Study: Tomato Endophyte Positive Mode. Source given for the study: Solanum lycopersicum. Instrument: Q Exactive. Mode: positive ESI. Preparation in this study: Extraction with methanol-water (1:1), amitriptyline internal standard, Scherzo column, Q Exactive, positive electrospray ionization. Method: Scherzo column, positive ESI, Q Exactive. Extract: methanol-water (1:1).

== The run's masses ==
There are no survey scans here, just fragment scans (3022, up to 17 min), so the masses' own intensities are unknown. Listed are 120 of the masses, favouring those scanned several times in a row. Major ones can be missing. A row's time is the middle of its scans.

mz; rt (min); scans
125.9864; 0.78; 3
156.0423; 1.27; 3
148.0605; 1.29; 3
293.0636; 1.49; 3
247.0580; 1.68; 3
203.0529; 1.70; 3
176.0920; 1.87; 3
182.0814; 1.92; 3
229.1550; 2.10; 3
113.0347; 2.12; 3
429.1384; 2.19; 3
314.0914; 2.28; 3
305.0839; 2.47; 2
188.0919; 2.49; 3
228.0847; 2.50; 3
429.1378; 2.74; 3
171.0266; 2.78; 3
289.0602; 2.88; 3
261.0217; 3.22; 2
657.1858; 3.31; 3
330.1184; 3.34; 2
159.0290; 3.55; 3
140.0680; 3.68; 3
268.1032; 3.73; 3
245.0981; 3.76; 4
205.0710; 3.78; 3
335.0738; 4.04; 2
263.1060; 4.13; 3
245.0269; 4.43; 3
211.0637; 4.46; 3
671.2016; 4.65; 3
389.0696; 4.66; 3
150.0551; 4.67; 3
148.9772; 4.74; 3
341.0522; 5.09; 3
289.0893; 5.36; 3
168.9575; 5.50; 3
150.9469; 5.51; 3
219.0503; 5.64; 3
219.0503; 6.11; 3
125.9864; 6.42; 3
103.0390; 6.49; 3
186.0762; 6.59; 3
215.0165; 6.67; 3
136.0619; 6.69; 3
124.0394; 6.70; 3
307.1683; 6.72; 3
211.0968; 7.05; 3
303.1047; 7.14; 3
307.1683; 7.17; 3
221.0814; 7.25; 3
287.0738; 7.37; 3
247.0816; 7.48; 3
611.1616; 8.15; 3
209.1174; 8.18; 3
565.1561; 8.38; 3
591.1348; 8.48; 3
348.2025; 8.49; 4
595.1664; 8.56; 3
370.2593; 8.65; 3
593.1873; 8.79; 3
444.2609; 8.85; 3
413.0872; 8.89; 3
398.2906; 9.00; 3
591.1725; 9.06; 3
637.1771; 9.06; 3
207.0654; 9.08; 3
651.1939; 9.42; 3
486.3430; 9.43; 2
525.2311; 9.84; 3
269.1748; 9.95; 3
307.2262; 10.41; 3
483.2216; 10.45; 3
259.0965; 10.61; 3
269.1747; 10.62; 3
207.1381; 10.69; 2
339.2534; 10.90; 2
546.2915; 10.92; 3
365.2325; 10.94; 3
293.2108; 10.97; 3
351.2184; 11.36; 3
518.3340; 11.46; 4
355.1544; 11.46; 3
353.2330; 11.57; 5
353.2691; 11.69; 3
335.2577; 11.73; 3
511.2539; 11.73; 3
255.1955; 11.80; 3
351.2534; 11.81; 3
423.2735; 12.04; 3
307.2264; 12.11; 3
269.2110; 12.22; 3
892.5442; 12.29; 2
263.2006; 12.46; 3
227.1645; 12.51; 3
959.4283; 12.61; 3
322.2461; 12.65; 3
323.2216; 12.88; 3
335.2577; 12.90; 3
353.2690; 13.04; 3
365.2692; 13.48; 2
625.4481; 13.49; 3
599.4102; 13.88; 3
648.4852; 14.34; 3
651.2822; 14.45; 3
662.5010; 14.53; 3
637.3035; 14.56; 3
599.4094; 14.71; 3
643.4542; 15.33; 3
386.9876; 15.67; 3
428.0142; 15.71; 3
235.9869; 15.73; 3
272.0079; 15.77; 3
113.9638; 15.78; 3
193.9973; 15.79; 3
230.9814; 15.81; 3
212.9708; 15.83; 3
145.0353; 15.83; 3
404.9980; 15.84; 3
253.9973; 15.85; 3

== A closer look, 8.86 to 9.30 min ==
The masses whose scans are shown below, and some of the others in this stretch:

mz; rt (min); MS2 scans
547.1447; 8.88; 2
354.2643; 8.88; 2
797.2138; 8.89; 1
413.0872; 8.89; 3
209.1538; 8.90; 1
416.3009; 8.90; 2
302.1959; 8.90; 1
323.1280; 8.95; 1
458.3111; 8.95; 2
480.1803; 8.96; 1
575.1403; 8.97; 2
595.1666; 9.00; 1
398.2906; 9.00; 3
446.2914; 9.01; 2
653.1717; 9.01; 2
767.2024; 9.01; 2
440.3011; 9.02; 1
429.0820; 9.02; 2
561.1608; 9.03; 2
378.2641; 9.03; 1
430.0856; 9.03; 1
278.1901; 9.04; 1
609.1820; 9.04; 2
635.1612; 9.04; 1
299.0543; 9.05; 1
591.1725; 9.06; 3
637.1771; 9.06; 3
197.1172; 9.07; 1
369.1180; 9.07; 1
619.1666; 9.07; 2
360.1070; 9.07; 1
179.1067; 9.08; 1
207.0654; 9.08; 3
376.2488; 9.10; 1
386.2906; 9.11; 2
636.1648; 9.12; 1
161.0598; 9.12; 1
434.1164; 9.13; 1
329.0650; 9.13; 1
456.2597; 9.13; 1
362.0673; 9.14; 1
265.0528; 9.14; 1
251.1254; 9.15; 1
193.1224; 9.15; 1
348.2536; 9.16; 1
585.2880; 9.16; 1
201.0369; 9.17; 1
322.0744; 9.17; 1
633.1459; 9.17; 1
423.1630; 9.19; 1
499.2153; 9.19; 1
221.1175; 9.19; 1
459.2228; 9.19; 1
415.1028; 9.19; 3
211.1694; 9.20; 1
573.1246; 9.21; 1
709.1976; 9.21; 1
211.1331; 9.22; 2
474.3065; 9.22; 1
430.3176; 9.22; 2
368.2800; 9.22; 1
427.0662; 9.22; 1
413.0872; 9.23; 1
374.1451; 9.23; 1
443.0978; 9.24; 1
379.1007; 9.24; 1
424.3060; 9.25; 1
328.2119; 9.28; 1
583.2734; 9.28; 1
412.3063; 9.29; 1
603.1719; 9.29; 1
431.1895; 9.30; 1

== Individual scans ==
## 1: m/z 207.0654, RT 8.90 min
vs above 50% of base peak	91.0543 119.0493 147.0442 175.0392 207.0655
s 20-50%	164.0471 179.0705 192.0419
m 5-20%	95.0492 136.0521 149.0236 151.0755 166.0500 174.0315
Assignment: Ion formula C11H11O4+; adduct and structure open. Class: Cinnamic acids and derivatives.
Annotated peaks: m/z 91.0543 C7H7+; m/z 95.0492 C6H7O+; m/z 119.0493 C8H7O+ (C3H4O3 lost); m/z 136.0521 C8H8O2+•; m/z 147.0442 C9H7O2+ (C2H4O2 lost); m/z 149.0236 C8H5O3+ (C3H6O lost); m/z 151.0755 C9H11O2+ (C2O2 lost); m/z 164.0471 C9H8O3+•; m/z 174.0315 C10H6O3+•; m/z 175.0392 C10H7O3+ (CH4O lost); m/z 179.0705 C10H11O3+ (CO lost); m/z 192.0419 C10H8O4+•; m/z 207.0655 C11H11O4+ (precursor)

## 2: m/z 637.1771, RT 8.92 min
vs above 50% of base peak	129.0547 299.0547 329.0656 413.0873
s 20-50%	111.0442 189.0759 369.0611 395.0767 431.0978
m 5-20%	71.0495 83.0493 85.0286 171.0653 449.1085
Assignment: Likely formula C29H32O16 ([M+H]+, ion C29H33O16+). Class: Flavonoids.
Annotated peaks: m/z 71.0495 C4H7O+; m/z 83.0493 C5H7O+; m/z 85.0286 C4H5O2+; m/z 111.0442 C6H7O2+; m/z 129.0547 C6H9O3+; m/z 171.0653 C8H11O4+; m/z 189.0759 C8H13O5+; m/z 299.0547 C16H11O6+; m/z 329.0656 C17H13O7+; m/z 369.0611 C19H13O8+; m/z 395.0767 C21H15O8+; m/z 413.0873 C21H17O9+; m/z 431.0978 C21H19O10+; m/z 449.1085 C21H21O11+

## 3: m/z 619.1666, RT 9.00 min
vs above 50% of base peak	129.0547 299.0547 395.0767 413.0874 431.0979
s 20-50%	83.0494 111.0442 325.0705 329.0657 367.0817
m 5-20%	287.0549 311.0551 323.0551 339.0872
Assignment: Elutes with scan 2, and together they fit one molecule, C29H32O16, as [M+H]+ there and [M+H-H2O]+ here. So this ion is probably C29H31O15+.
Annotated peaks: m/z 83.0494 C5H7O+; m/z 111.0442 C6H7O2+; m/z 129.0547 C6H9O3+; m/z 287.0549 C15H11O6+; m/z 299.0547 C16H11O6+; m/z 311.0551 C17H11O6+; m/z 323.0551 C18H11O6+; m/z 325.0705 C18H13O6+; m/z 329.0657 C17H13O7+; m/z 339.0872 C19H15O6+; m/z 367.0817 C20H15O7+; m/z 395.0767 C21H15O8+; m/z 413.0874 C21H17O9+; m/z 431.0979 C21H19O10+
Structure candidates for C29H30O15 [M+H]+, most likely first: CC(=O)OC1C(O)C(C)OC(OC2C(=O)C(O)C(C)OC2c2c(O)cc3oc(-c4ccc(O)c(O)c4)cc(=O)c3c2O)C1O (in silico): 0.12; CC(=O)OC1C(C)OC(OC2C(=O)C(O)C(C)OC2c2c(O)cc3oc(-c4ccc(O)c(O)c4)cc(=O)c3c2O)C(O)C1O (in silico): 0.03; other: 0.85

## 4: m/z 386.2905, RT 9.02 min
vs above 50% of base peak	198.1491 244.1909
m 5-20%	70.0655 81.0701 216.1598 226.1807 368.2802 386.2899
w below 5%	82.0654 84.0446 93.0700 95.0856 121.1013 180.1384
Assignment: Likely formula C21H39NO5 ([M+H]+, ion C21H40NO5+).
Annotated peaks: m/z 70.0655 C4H8N+; m/z 81.0701 C6H9+; m/z 84.0446 C4H6NO+; m/z 180.1384 C11H18NO+; m/z 198.1491 C11H20NO2+; m/z 216.1598 C11H22NO3+; m/z 226.1807 C13H24NO2+; m/z 244.1909 C13H26NO3+; m/z 368.2802 C21H38NO4+ (H2O lost); m/z 386.2899 C21H40NO5+ (precursor)

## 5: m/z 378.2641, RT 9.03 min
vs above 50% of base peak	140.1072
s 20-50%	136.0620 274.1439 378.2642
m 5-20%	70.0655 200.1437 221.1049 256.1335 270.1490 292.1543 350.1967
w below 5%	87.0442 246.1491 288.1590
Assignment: Ion formula probably C22H36NO4+. A better scan would help confirm this.
Annotated peaks: m/z 70.0655 C4H8N+; m/z 87.0442 C4H7O2+; m/z 140.1072 C8H14NO+; m/z 200.1437 C14H18N+; m/z 246.1491 C15H20NO2+; m/z 292.1543 C16H22NO4+ (C6H14 lost); m/z 378.2642 C22H36NO4+ (precursor)

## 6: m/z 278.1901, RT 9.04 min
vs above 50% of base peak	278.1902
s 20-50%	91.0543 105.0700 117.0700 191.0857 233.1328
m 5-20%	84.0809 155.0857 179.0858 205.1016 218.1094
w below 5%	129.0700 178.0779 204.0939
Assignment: Putatively Amitriptyline (C20H23N, [M+H]+): c1cccc2c1C(=CCCN(C)C)c1ccccc1CC2. Compound class: Dibenzocycloheptenes.
Annotated peaks: m/z 84.0809 C5H10N+; m/z 91.0543 C7H7+ benzyl/tropylium; m/z 105.0700 C8H9+; m/z 117.0700 C9H9+; m/z 129.0700 C10H9+; m/z 155.0857 C12H11+; m/z 179.0858 C14H11+ (C6H13N lost); m/z 191.0857 C15H11+ (C5H13N lost); m/z 205.1016 C16H13+ (*C=C1c2ccccc2CCc2ccccc21); m/z 218.1094 C17H14+•; m/z 233.1328 C18H17+ (C2H7N lost); m/z 278.1902 C20H24N+ (precursor)

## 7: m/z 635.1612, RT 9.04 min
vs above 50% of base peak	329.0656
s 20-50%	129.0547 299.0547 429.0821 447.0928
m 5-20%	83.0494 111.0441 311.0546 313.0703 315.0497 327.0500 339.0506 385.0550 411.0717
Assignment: Likely formula C29H30O16 ([M+H]+, ion C29H31O16+). Class: Flavonoids.
Annotated peaks: m/z 83.0494 C5H7O+; m/z 111.0441 C6H7O2+; m/z 129.0547 C6H9O3+; m/z 299.0547 C16H11O6+; m/z 311.0546 C17H11O6+; m/z 313.0703 C17H13O6+; m/z 315.0497 C16H11O7+; m/z 327.0500 C17H11O7+; m/z 329.0656 C17H13O7+; m/z 339.0506 C18H11O7+; m/z 385.0550 C19H13O9+; m/z 411.0717 C21H15O9+; m/z 429.0821 C21H17O10+; m/z 447.0928 C21H19O11+

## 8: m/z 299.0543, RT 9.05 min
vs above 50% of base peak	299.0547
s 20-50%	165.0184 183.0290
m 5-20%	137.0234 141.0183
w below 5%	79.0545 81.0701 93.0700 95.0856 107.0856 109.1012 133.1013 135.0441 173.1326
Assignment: Ion formula probably C16H11O6+. Possibly formed in the source.
Annotated peaks: m/z 135.0441 C8H7O2+; m/z 137.0234 C7H5O3+; m/z 141.0183 C6H5O4+; m/z 165.0184 C8H5O4+; m/z 183.0290 C8H7O5+; m/z 299.0547 C16H11O6+ (precursor)

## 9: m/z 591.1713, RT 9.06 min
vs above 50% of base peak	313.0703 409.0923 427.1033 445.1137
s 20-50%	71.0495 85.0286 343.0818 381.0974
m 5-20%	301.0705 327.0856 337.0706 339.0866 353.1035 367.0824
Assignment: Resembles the [M+H]+ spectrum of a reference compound (CC1OC(c2c(O)cc3oc(-c4ccc(O)cc4)cc(=O)c3c2O)C(OC2OC(C)C(O)C(O)C2O)C(O)C1=O, m/z 561.1603); the precursor differs by +CH2O. That gives C28H30O14 ([M+H]+). The scaffold is a hypothesis.
Annotated peaks: m/z 71.0495 C4H7O+; m/z 85.0286 C4H5O2+; m/z 301.0705 C16H13O6+; m/z 313.0703 C17H13O6+; m/z 327.0856 C18H15O6+; m/z 337.0706 C19H13O6+; m/z 339.0866 C19H15O6+; m/z 343.0818 C18H15O7+; m/z 353.1035 C20H17O6+; m/z 381.0974 C21H17O7+; m/z 409.0923 C22H17O8+; m/z 427.1033 C22H19O9+; m/z 445.1137 C22H21O10+

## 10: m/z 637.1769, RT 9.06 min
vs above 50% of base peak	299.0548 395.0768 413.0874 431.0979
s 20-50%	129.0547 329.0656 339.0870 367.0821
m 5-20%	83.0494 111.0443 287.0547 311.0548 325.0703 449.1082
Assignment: Likely formula C29H32O16 ([M+H]+, ion C29H33O16+).
Annotated peaks: m/z 83.0494 C5H7O+; m/z 111.0443 C6H7O2+; m/z 129.0547 C6H9O3+; m/z 287.0547 C15H11O6+; m/z 299.0548 C16H11O6+; m/z 311.0548 C17H11O6+; m/z 325.0703 C18H13O6+; m/z 329.0656 C17H13O7+; m/z 339.0870 C19H15O6+; m/z 367.0821 C20H15O7+; m/z 395.0768 C21H15O8+; m/z 413.0874 C21H17O9+; m/z 431.0979 C21H19O10+; m/z 449.1082 C21H21O11+

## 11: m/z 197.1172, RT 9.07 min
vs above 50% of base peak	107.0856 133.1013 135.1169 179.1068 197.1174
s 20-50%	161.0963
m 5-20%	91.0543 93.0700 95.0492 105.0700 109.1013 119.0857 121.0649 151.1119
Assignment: Neutral formula C11H16O3 ([M+H]+); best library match Loliolide, SMILES CC1(C)CC(O)CC2(C)OC(=O)C=C12. Class: Benzofurans.
Annotated peaks: m/z 91.0543 C7H7+; m/z 93.0700 C7H9+; m/z 95.0492 C6H7O+; m/z 105.0700 C8H9+ (C3H8O3 lost); m/z 107.0856 C8H11+ (C3H6O3 lost); m/z 109.1013 C8H13+ (C3H4O3 lost); m/z 119.0857 C9H11+ (C2H6O3 lost); m/z 121.0649 C8H9O+ (C3H8O2 lost); m/z 133.1013 C10H13+ (CH2O2 + H2O lost); m/z 135.1169 C10H15+ (CH2O3 lost); m/z 151.1119 C10H15O+ (CH2O2 lost); m/z 161.0963 C11H13O+ (2 H2O lost); m/z 179.1068 C11H15O2+ (H2O lost); m/z 197.1174 C11H17O3+ (precursor)

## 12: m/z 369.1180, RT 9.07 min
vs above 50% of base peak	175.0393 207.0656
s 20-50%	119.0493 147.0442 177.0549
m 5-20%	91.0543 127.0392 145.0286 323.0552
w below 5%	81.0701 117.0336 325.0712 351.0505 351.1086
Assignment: Ion formula C17H21O9+; adduct and structure open. Class: Cinnamic acids and derivatives.
Annotated peaks: m/z 91.0543 C7H7+; m/z 119.0493 C8H7O+; m/z 127.0392 C6H7O3+; m/z 145.0286 C9H5O2+; m/z 147.0442 C9H7O2+; m/z 175.0393 C10H7O3+; m/z 177.0549 C10H9O3+; m/z 207.0656 C11H11O4+

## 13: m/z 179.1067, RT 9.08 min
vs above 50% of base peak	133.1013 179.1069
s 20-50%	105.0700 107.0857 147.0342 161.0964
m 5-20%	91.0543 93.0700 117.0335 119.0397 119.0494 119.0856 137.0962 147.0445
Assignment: Elutes with scan 11, and the two masses fit one molecule, C11H16O3, as [M+H]+ there and [M+H-H2O]+ here. So this ion is probably C11H15O2+.
Annotated peaks: m/z 91.0543 C7H7+ (C4H8O2 lost); m/z 93.0700 C7H9+ (C4H6O2 lost); m/z 105.0700 C8H9+ (C3H6O2 lost); m/z 107.0857 C8H11+ (C3H4O2 lost); m/z 117.0335 C8H5O+; m/z 119.0494 C8H7O+ (C3H8O lost); m/z 119.0856 C9H11+ (C2H4O2 lost); m/z 133.1013 C10H13+ (CH2O2 lost); m/z 137.0962 C9H13O+ (C2H2O lost); m/z 161.0964 C11H13O+ (H2O lost); m/z 179.1069 C11H15O2+ (precursor)

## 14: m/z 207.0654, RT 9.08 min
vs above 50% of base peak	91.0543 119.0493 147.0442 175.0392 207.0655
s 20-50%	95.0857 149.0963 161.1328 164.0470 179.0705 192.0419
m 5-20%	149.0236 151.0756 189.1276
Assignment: Ion formula C11H11O4+; adduct and structure open. Possibly formed in the source.
Annotated peaks: m/z 91.0543 C7H7+; m/z 119.0493 C8H7O+ (C3H4O3 lost); m/z 147.0442 C9H7O2+ (C2H4O2 lost); m/z 149.0236 C8H5O3+ (C3H6O lost); m/z 151.0756 C9H11O2+ (C2O2 lost); m/z 164.0470 C9H8O3+•; m/z 175.0392 C10H7O3+ (CH4O lost); m/z 179.0705 C10H11O3+ (CO lost); m/z 192.0419 C10H8O4+•; m/z 207.0655 C11H11O4+ (precursor)

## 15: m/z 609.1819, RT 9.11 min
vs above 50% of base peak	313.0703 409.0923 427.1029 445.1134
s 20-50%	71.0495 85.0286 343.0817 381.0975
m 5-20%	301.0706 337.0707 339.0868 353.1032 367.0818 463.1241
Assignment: Tentatively COc1cc2oc(-c3ccc(O)c(O)c3)cc(=O)c2c(O)c1C1OC(CO)C(O)C(O)C1OC1OC(C)C(O)C(O)C1O or a related isomer (C28H32O15, [M+H]+). Class: Flavonoids.
Annotated peaks: m/z 71.0495 C4H7O+; m/z 85.0286 C4H5O2+; m/z 301.0706 C16H13O6+; m/z 313.0703 C17H13O6+; m/z 337.0707 C19H13O6+; m/z 339.0868 C19H15O6+; m/z 343.0817 C18H15O7+; m/z 353.1032 C20H17O6+; m/z 367.0818 C20H15O7+; m/z 381.0975 C21H17O7+; m/z 427.1029 C22H19O9+; m/z 445.1134 C22H21O10+; m/z 463.1241 C22H23O11+

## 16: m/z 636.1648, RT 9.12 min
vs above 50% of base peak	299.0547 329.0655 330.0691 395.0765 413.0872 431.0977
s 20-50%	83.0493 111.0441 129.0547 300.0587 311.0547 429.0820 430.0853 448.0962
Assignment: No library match. Formula: undetermined. By mass alone: 129.0547 C6H9O3+, 111.0441 C6H7O2+, 83.0493 C5H7O+.

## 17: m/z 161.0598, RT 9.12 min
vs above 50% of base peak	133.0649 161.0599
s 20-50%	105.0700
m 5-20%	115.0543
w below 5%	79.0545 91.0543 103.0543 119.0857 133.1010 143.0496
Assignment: Ion formula C10H9O2+; adduct and structure open.
Annotated peaks: m/z 79.0545 C6H7+ (C4H2O2 lost); m/z 91.0543 C7H7+ (C3H2O2 lost); m/z 103.0543 C8H7+ (C2H2O2 lost); m/z 105.0700 C8H9+ (C2O2 lost); m/z 115.0543 C9H7+ (CH2O2 lost); m/z 133.0649 C9H9O+ (CO lost); m/z 161.0599 C10H9O2+ (precursor)

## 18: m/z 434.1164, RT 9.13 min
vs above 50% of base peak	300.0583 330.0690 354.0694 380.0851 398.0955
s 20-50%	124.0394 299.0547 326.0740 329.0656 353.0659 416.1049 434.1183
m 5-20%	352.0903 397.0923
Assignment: Ion formula probably C21H21O10+. What was isolated is the M+1 isotope of that ion.

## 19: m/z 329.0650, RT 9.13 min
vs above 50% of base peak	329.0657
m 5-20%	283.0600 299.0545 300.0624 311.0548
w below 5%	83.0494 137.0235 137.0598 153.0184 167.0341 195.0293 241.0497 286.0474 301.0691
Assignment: Likely formula C17H12O7 ([M+H]+, ion C17H13O7+).
Annotated peaks: m/z 83.0494 C5H7O+; m/z 137.0235 C7H5O3+; m/z 153.0184 C7H5O4+; m/z 167.0341 C8H7O4+; m/z 195.0293 C9H7O5+; m/z 241.0497 C14H9O4+ (C3H4O3 lost); m/z 283.0600 C16H11O5+ (CH2O2 lost); m/z 286.0474 C15H10O6+•; m/z 299.0545 C16H11O6+ (CH2O lost); m/z 300.0624 C16H12O6+•; m/z 311.0548 C17H11O6+ (H2O lost); m/z 329.0657 C17H13O7+ (precursor)

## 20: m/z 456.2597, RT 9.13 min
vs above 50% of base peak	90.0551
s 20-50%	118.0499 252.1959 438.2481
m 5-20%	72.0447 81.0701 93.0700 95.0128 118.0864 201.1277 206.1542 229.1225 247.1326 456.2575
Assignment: Ion formula probably C23H38NO8+.
Annotated peaks: m/z 72.0447 C3H6NO+; m/z 81.0701 C6H9+; m/z 90.0551 C3H8NO2+; m/z 93.0700 C7H9+; m/z 95.0128 C5H3O2+; m/z 118.0499 C4H8NO3+; m/z 118.0864 C5H12NO2+; m/z 201.1277 C14H17O+; m/z 206.1542 C13H20NO+; m/z 229.1225 C15H17O2+; m/z 247.1326 C15H19O3+; m/z 252.1959 C15H26NO2+; m/z 438.2481 C23H36NO7+ (H2O lost); m/z 456.2575 C23H38NO8+ (precursor)

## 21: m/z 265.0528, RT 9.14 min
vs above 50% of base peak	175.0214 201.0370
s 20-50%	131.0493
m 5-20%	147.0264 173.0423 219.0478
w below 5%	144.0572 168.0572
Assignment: Ion formula C13H13O4S+; adduct and structure open. Class: Naphthalenes.
Annotated peaks: m/z 131.0493 C9H7O+; m/z 147.0264 C9H7S+; m/z 173.0423 C11H9S+ (C2H4O4 lost); m/z 175.0214 C10H7OS+ (C3H6O3 lost); m/z 201.0370 C12H9OS+ (CH2O2 + H2O lost); m/z 219.0478 C12H11O2S+ (CH2O2 lost)

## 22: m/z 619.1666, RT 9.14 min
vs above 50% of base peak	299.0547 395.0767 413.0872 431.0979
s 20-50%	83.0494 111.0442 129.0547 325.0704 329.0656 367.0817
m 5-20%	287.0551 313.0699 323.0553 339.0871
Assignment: This mass peaks at the same time as that of scan 2, and together they fit one molecule, C29H32O16, as [M+H]+ there and [M+H-H2O]+ here. That would make the ion C29H31O15+.
Annotated peaks: m/z 83.0494 C5H7O+; m/z 111.0442 C6H7O2+; m/z 129.0547 C6H9O3+; m/z 287.0551 C15H11O6+; m/z 299.0547 C16H11O6+; m/z 313.0699 C17H13O6+; m/z 323.0553 C18H11O6+; m/z 325.0704 C18H13O6+; m/z 329.0656 C17H13O7+; m/z 339.0871 C19H15O6+; m/z 367.0817 C20H15O7+; m/z 395.0767 C21H15O8+; m/z 413.0872 C21H17O9+; m/z 431.0979 C21H19O10+
Structure candidates for C29H30O15 [M+H]+, most likely first: CC(=O)OC1C(O)C(C)OC(OC2C(=O)C(O)C(C)OC2c2c(O)cc3oc(-c4ccc(O)c(O)c4)cc(=O)c3c2O)C1O (in silico): 0.12; CC(=O)OC1C(C)OC(OC2C(=O)C(O)C(C)OC2c2c(O)cc3oc(-c4ccc(O)c(O)c4)cc(=O)c3c2O)C(O)C1O (in silico): 0.03; other: 0.85

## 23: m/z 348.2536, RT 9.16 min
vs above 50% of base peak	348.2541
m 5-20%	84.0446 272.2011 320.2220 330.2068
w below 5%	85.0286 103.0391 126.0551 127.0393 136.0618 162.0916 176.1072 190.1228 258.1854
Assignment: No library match. Formula: undetermined. Losses from the precursor: C2H4 to 320.2220. By mass alone: 136.0618 C5H6N5+, 127.0393 C6H7O3+, 126.0551 C6H8NO2+, 103.0391 C4H7O3+, 85.0286 C4H5O2+, 84.0446 C4H6NO+. Possible markers: 136.0618 (protonated adenine), 84.0446 (glutamate or glutamine fragment).

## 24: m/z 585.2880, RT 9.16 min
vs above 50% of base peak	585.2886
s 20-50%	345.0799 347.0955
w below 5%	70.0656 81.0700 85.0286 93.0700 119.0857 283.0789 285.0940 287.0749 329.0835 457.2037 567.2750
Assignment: Likely formula C27H46O12 ([M+Na]+, ion C27H46NaO12+).
Annotated peaks: m/z 81.0700 C6H9+; m/z 85.0286 C4H5O2+; m/z 93.0700 C7H9+; m/z 119.0857 C9H11+; m/z 283.0789 C11H16NaO7+; m/z 285.0940 C11H18NaO7+; m/z 287.0749 C10H16NaO8+; m/z 329.0835 C12H18NaO9+; m/z 345.0799 C12H18NaO10+; m/z 347.0955 C12H20NaO10+; m/z 457.2037 C20H34NaO10+; m/z 585.2886 C27H46NaO12+ (precursor)

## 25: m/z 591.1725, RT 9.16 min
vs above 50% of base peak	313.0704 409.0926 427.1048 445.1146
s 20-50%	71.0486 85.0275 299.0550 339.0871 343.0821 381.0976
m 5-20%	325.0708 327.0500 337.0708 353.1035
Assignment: Comes out with scan 15, and together they fit one molecule, C28H32O15, as [M+H]+ there and [M+H-H2O]+ here. That would make the ion C28H31O14+.
Annotated peaks: m/z 71.0486 C4H7O+; m/z 299.0550 C16H11O6+; m/z 313.0704 C17H13O6+; m/z 325.0708 C18H13O6+; m/z 327.0500 C17H11O7+; m/z 337.0708 C19H13O6+; m/z 339.0871 C19H15O6+; m/z 343.0821 C18H15O7+; m/z 353.1035 C20H17O6+; m/z 381.0976 C21H17O7+; m/z 409.0926 C22H17O8+; m/z 427.1048 C22H19O9+; m/z 445.1146 C22H21O10+

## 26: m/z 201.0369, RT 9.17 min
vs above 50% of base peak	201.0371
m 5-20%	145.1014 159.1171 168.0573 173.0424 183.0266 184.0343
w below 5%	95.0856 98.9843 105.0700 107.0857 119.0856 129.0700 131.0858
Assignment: Likely formula C12H8OS ([M+H]+, ion C12H9OS+).

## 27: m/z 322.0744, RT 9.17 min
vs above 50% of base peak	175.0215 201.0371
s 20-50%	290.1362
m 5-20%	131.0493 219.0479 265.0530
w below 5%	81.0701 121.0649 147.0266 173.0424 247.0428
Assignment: Ion formula C15H16NO5S+; adduct and structure open.
Annotated peaks: m/z 131.0493 C9H7O+; m/z 175.0215 C10H7OS+; m/z 201.0371 C12H9OS+; m/z 219.0479 C12H11O2S+; m/z 247.0428 C13H11O3S+ (C2H5NO2 lost); m/z 265.0530 C13H13O4S+ (C2H3NO lost)

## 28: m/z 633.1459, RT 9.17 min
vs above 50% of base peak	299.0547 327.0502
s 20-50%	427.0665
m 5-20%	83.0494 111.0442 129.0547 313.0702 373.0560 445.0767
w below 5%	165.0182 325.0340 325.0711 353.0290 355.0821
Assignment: Ion formula probably C29H29O16+.
Annotated peaks: m/z 83.0494 C5H7O+; m/z 111.0442 C6H7O2+; m/z 129.0547 C6H9O3+; m/z 299.0547 C16H11O6+; m/z 313.0702 C17H13O6+; m/z 325.0340 C17H9O7+; m/z 325.0711 C18H13O6+; m/z 327.0502 C17H11O7+; m/z 373.0560 C18H13O9+; m/z 427.0665 C21H15O10+; m/z 445.0767 C21H17O11+

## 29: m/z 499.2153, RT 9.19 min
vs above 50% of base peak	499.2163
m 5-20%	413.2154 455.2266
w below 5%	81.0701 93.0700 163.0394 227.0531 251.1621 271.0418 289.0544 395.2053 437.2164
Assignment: Likely formula C22H36O11 ([M+Na]+, ion C22H36NaO11+).
Annotated peaks: m/z 227.0531 C8H12NaO6+; m/z 251.1621 C13H24NaO3+; m/z 271.0418 C9H12NaO8+; m/z 289.0544 C9H14NaO9+; m/z 413.2154 C19H34NaO8+ (C3H2O3 lost); m/z 437.2164 C21H34NaO8+ (CH2O3 lost); m/z 455.2266 C21H36NaO9+ (CO2 lost); m/z 499.2163 C22H36NaO11+ (precursor)

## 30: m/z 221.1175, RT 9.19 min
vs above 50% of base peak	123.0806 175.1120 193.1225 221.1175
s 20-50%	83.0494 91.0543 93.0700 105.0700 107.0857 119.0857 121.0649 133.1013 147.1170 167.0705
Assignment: Ion formula C13H17O3+; adduct and structure open.
Annotated peaks: m/z 83.0494 C5H7O+; m/z 91.0543 C7H7+; m/z 93.0700 C7H9+; m/z 105.0700 C8H9+; m/z 107.0857 C8H11+; m/z 119.0857 C9H11+; m/z 121.0649 C8H9O+; m/z 123.0806 C8H11O+ (C5H6O2 lost); m/z 133.1013 C10H13+ (C3H4O3 lost); m/z 147.1170 C11H15+ (C2H2O3 lost); m/z 167.0705 C9H11O3+ (C4H6 lost); m/z 175.1120 C12H15O+ (CH2O2 lost); m/z 193.1225 C12H17O2+ (CO lost); m/z 221.1175 C13H17O3+ (precursor)

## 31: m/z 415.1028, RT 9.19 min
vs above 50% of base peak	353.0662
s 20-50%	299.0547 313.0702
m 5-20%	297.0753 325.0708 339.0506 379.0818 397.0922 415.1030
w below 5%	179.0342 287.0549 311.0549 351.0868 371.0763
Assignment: Ion formula C21H19O9+; adduct and structure open. Class: Flavonoids.
Annotated peaks: m/z 297.0753 C17H13O5+; m/z 299.0547 C16H11O6+; m/z 311.0549 C17H11O6+; m/z 313.0702 C17H13O6+; m/z 325.0708 C18H13O6+ (C3H6O3 lost); m/z 339.0506 C18H11O7+ (C3H8O2 lost); m/z 351.0868 C20H15O6+ (CH2O2 + H2O lost); m/z 353.0662 C19H13O7+ (C2H6O2 lost); m/z 371.0763 C19H15O8+ (C2H4O lost); m/z 379.0818 C21H15O7+ (2 H2O lost); m/z 397.0922 C21H17O8+ (H2O lost); m/z 415.1030 C21H19O9+ (precursor)

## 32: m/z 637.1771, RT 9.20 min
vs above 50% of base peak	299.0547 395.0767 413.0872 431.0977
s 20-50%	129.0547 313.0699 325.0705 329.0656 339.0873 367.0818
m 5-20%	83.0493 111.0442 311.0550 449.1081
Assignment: Likely formula C29H32O16 ([M+H]+, ion C29H33O16+).
Annotated peaks: m/z 83.0493 C5H7O+; m/z 111.0442 C6H7O2+; m/z 129.0547 C6H9O3+; m/z 299.0547 C16H11O6+; m/z 311.0550 C17H11O6+; m/z 313.0699 C17H13O6+; m/z 325.0705 C18H13O6+; m/z 329.0656 C17H13O7+; m/z 339.0873 C19H15O6+; m/z 367.0818 C20H15O7+; m/z 395.0767 C21H15O8+; m/z 413.0872 C21H17O9+; m/z 431.0977 C21H19O10+; m/z 449.1081 C21H21O11+

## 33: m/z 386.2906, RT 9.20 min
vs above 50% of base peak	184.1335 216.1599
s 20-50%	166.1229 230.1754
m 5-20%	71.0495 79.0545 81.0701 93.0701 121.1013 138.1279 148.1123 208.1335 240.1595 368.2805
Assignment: Likely formula C21H39NO5 ([M+H]+, ion C21H40NO5+).
Annotated peaks: m/z 71.0495 C4H7O+; m/z 79.0545 C6H7+; m/z 81.0701 C6H9+; m/z 93.0701 C7H9+; m/z 121.1013 C9H13+; m/z 138.1279 C9H16N+; m/z 148.1123 C10H14N+; m/z 166.1229 C10H16NO+; m/z 184.1335 C10H18NO2+; m/z 208.1335 C12H18NO2+; m/z 216.1599 C11H22NO3+; m/z 230.1754 C12H24NO3+; m/z 240.1595 C13H22NO3+; m/z 368.2805 C21H38NO4+ (H2O lost)

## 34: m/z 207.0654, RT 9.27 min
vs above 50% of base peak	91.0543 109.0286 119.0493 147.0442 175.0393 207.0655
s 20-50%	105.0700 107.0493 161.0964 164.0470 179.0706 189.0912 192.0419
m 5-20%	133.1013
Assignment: Ion formula C11H11O4+; adduct and structure open.
Annotated peaks: m/z 91.0543 C7H7+; m/z 105.0700 C8H9+; m/z 107.0493 C7H7O+; m/z 109.0286 C6H5O2+ (C5H6O2 lost); m/z 119.0493 C8H7O+ (C3H4O3 lost); m/z 147.0442 C9H7O2+ (C2H4O2 lost); m/z 164.0470 C9H8O3+•; m/z 175.0393 C10H7O3+ (CH4O lost); m/z 179.0706 C10H11O3+ (CO lost); m/z 192.0419 C10H8O4+•; m/z 207.0655 C11H11O4+ (precursor)

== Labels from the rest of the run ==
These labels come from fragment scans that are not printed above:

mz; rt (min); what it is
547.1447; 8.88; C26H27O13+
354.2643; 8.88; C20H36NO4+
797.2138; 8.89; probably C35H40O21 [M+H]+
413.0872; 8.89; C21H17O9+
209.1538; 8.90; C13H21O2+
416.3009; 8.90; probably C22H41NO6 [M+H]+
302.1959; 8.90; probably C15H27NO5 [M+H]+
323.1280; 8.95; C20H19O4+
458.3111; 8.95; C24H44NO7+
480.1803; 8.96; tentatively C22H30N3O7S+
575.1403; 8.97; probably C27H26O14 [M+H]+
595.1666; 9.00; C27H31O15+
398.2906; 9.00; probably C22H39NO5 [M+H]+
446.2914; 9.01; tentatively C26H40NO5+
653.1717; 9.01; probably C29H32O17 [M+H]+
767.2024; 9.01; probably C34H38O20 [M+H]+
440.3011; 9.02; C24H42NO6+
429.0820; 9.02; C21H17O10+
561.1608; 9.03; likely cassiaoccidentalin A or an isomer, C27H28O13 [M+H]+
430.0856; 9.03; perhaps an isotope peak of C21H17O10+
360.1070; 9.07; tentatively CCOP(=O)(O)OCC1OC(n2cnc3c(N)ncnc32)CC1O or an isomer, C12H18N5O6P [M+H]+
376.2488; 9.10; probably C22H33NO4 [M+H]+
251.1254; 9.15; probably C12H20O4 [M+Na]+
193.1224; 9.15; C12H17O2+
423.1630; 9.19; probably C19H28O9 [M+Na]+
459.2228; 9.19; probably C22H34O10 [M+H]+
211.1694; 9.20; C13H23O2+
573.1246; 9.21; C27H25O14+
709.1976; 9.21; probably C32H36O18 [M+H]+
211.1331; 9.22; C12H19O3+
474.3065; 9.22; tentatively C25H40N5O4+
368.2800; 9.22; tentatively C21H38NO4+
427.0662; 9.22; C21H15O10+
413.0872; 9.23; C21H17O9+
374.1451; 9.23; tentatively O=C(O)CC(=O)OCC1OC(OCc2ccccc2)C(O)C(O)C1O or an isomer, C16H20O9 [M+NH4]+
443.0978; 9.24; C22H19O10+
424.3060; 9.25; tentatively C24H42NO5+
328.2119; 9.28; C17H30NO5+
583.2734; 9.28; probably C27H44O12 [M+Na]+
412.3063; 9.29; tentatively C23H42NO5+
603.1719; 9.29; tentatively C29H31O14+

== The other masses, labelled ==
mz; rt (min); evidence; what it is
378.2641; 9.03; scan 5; tentatively C22H36NO4+
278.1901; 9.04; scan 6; putatively Amitriptyline, C20H23N [M+H]+
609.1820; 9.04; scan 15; tentatively COc1cc2oc(-c3ccc(O)c(O)c3)cc(=O)c2c(O)c1C1OC(CO)C(O)C(O)C1OC1OC(C)C(O)C(O)C1O or an isomer, C28H32O15 [M+H]+
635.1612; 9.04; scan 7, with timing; probably [M+H-H2O]+ of the molecule that gives 653.1717 (C29H32O17)
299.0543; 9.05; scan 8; tentatively C16H11O6+
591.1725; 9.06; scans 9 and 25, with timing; probably [M+H-H2O]+ of the molecule that gives 609.1820 (C28H32O15)
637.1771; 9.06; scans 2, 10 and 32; probably C29H32O16 [M+H]+
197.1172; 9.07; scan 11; putatively Loliolide, C11H16O3 [M+H]+
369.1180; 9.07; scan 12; C17H21O9+
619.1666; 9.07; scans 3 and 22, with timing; probably [M+H-H2O]+ of the molecule that gives 637.1771 (C29H32O16)
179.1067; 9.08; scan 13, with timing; probably [M+H-H2O]+ of the molecule that gives 197.1172 (putatively Loliolide)
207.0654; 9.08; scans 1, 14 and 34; C11H11O4+
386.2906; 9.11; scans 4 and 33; probably C21H39NO5 [M+H]+
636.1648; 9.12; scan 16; not assigned
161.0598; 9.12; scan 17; C10H9O2+
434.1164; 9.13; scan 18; perhaps an isotope peak of C21H21O10+
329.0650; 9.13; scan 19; probably C17H12O7 [M+H]+
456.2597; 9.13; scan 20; tentatively C23H38NO8+
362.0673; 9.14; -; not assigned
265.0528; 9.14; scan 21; C13H13O4S+
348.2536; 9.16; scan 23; not assigned
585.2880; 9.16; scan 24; probably C27H46O12 [M+Na]+
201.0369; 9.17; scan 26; probably C12H8OS [M+H]+
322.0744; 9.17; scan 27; C15H16NO5S+
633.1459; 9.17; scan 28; tentatively C29H29O16+
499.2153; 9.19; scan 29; probably C22H36O11 [M+Na]+
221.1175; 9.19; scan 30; C13H17O3+
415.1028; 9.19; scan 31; C21H19O9+
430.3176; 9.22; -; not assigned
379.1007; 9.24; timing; probably [M+Na]+ of the molecule that gives 374.1451 (tentatively O=C(O)CC(=O)OCC1OC(OCc2ccccc2)C(O)C(O)C1O or an isomer)
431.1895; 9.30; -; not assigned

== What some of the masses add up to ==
- At 9.01 min, 2 masses probably come from one molecule, C29H32O17: 653.1717 [M+H]+ and 635.1612 [M+H-H2O]+.
- At 9.04 min, 2 masses probably come from one molecule, tentatively COc1cc2oc(-c3ccc(O)c(O)c3)cc(=O)c2c(O)c1C1OC(CO)C(O)C(O)C1OC1OC(C)C(O)C(O)C1O or an isomer (C28H32O15): 609.1820 [M+H]+ and 591.1725 [M+H-H2O]+.
- At 9.06 min, 2 masses probably come from one molecule, C29H32O16: 637.1771 [M+H]+ and 619.1666 [M+H-H2O]+.
- At 9.07 min, 2 masses probably come from one molecule, putatively Loliolide (C11H16O3): 197.1172 [M+H]+ and 179.1067 [M+H-H2O]+.
- At 9.23 min, 2 masses probably come from one molecule, tentatively O=C(O)CC(=O)OCC1OC(OCc2ccccc2)C(O)C(O)C1O or an isomer (C16H20O9): 374.1451 [M+NH4]+ and 379.1007 [M+Na]+.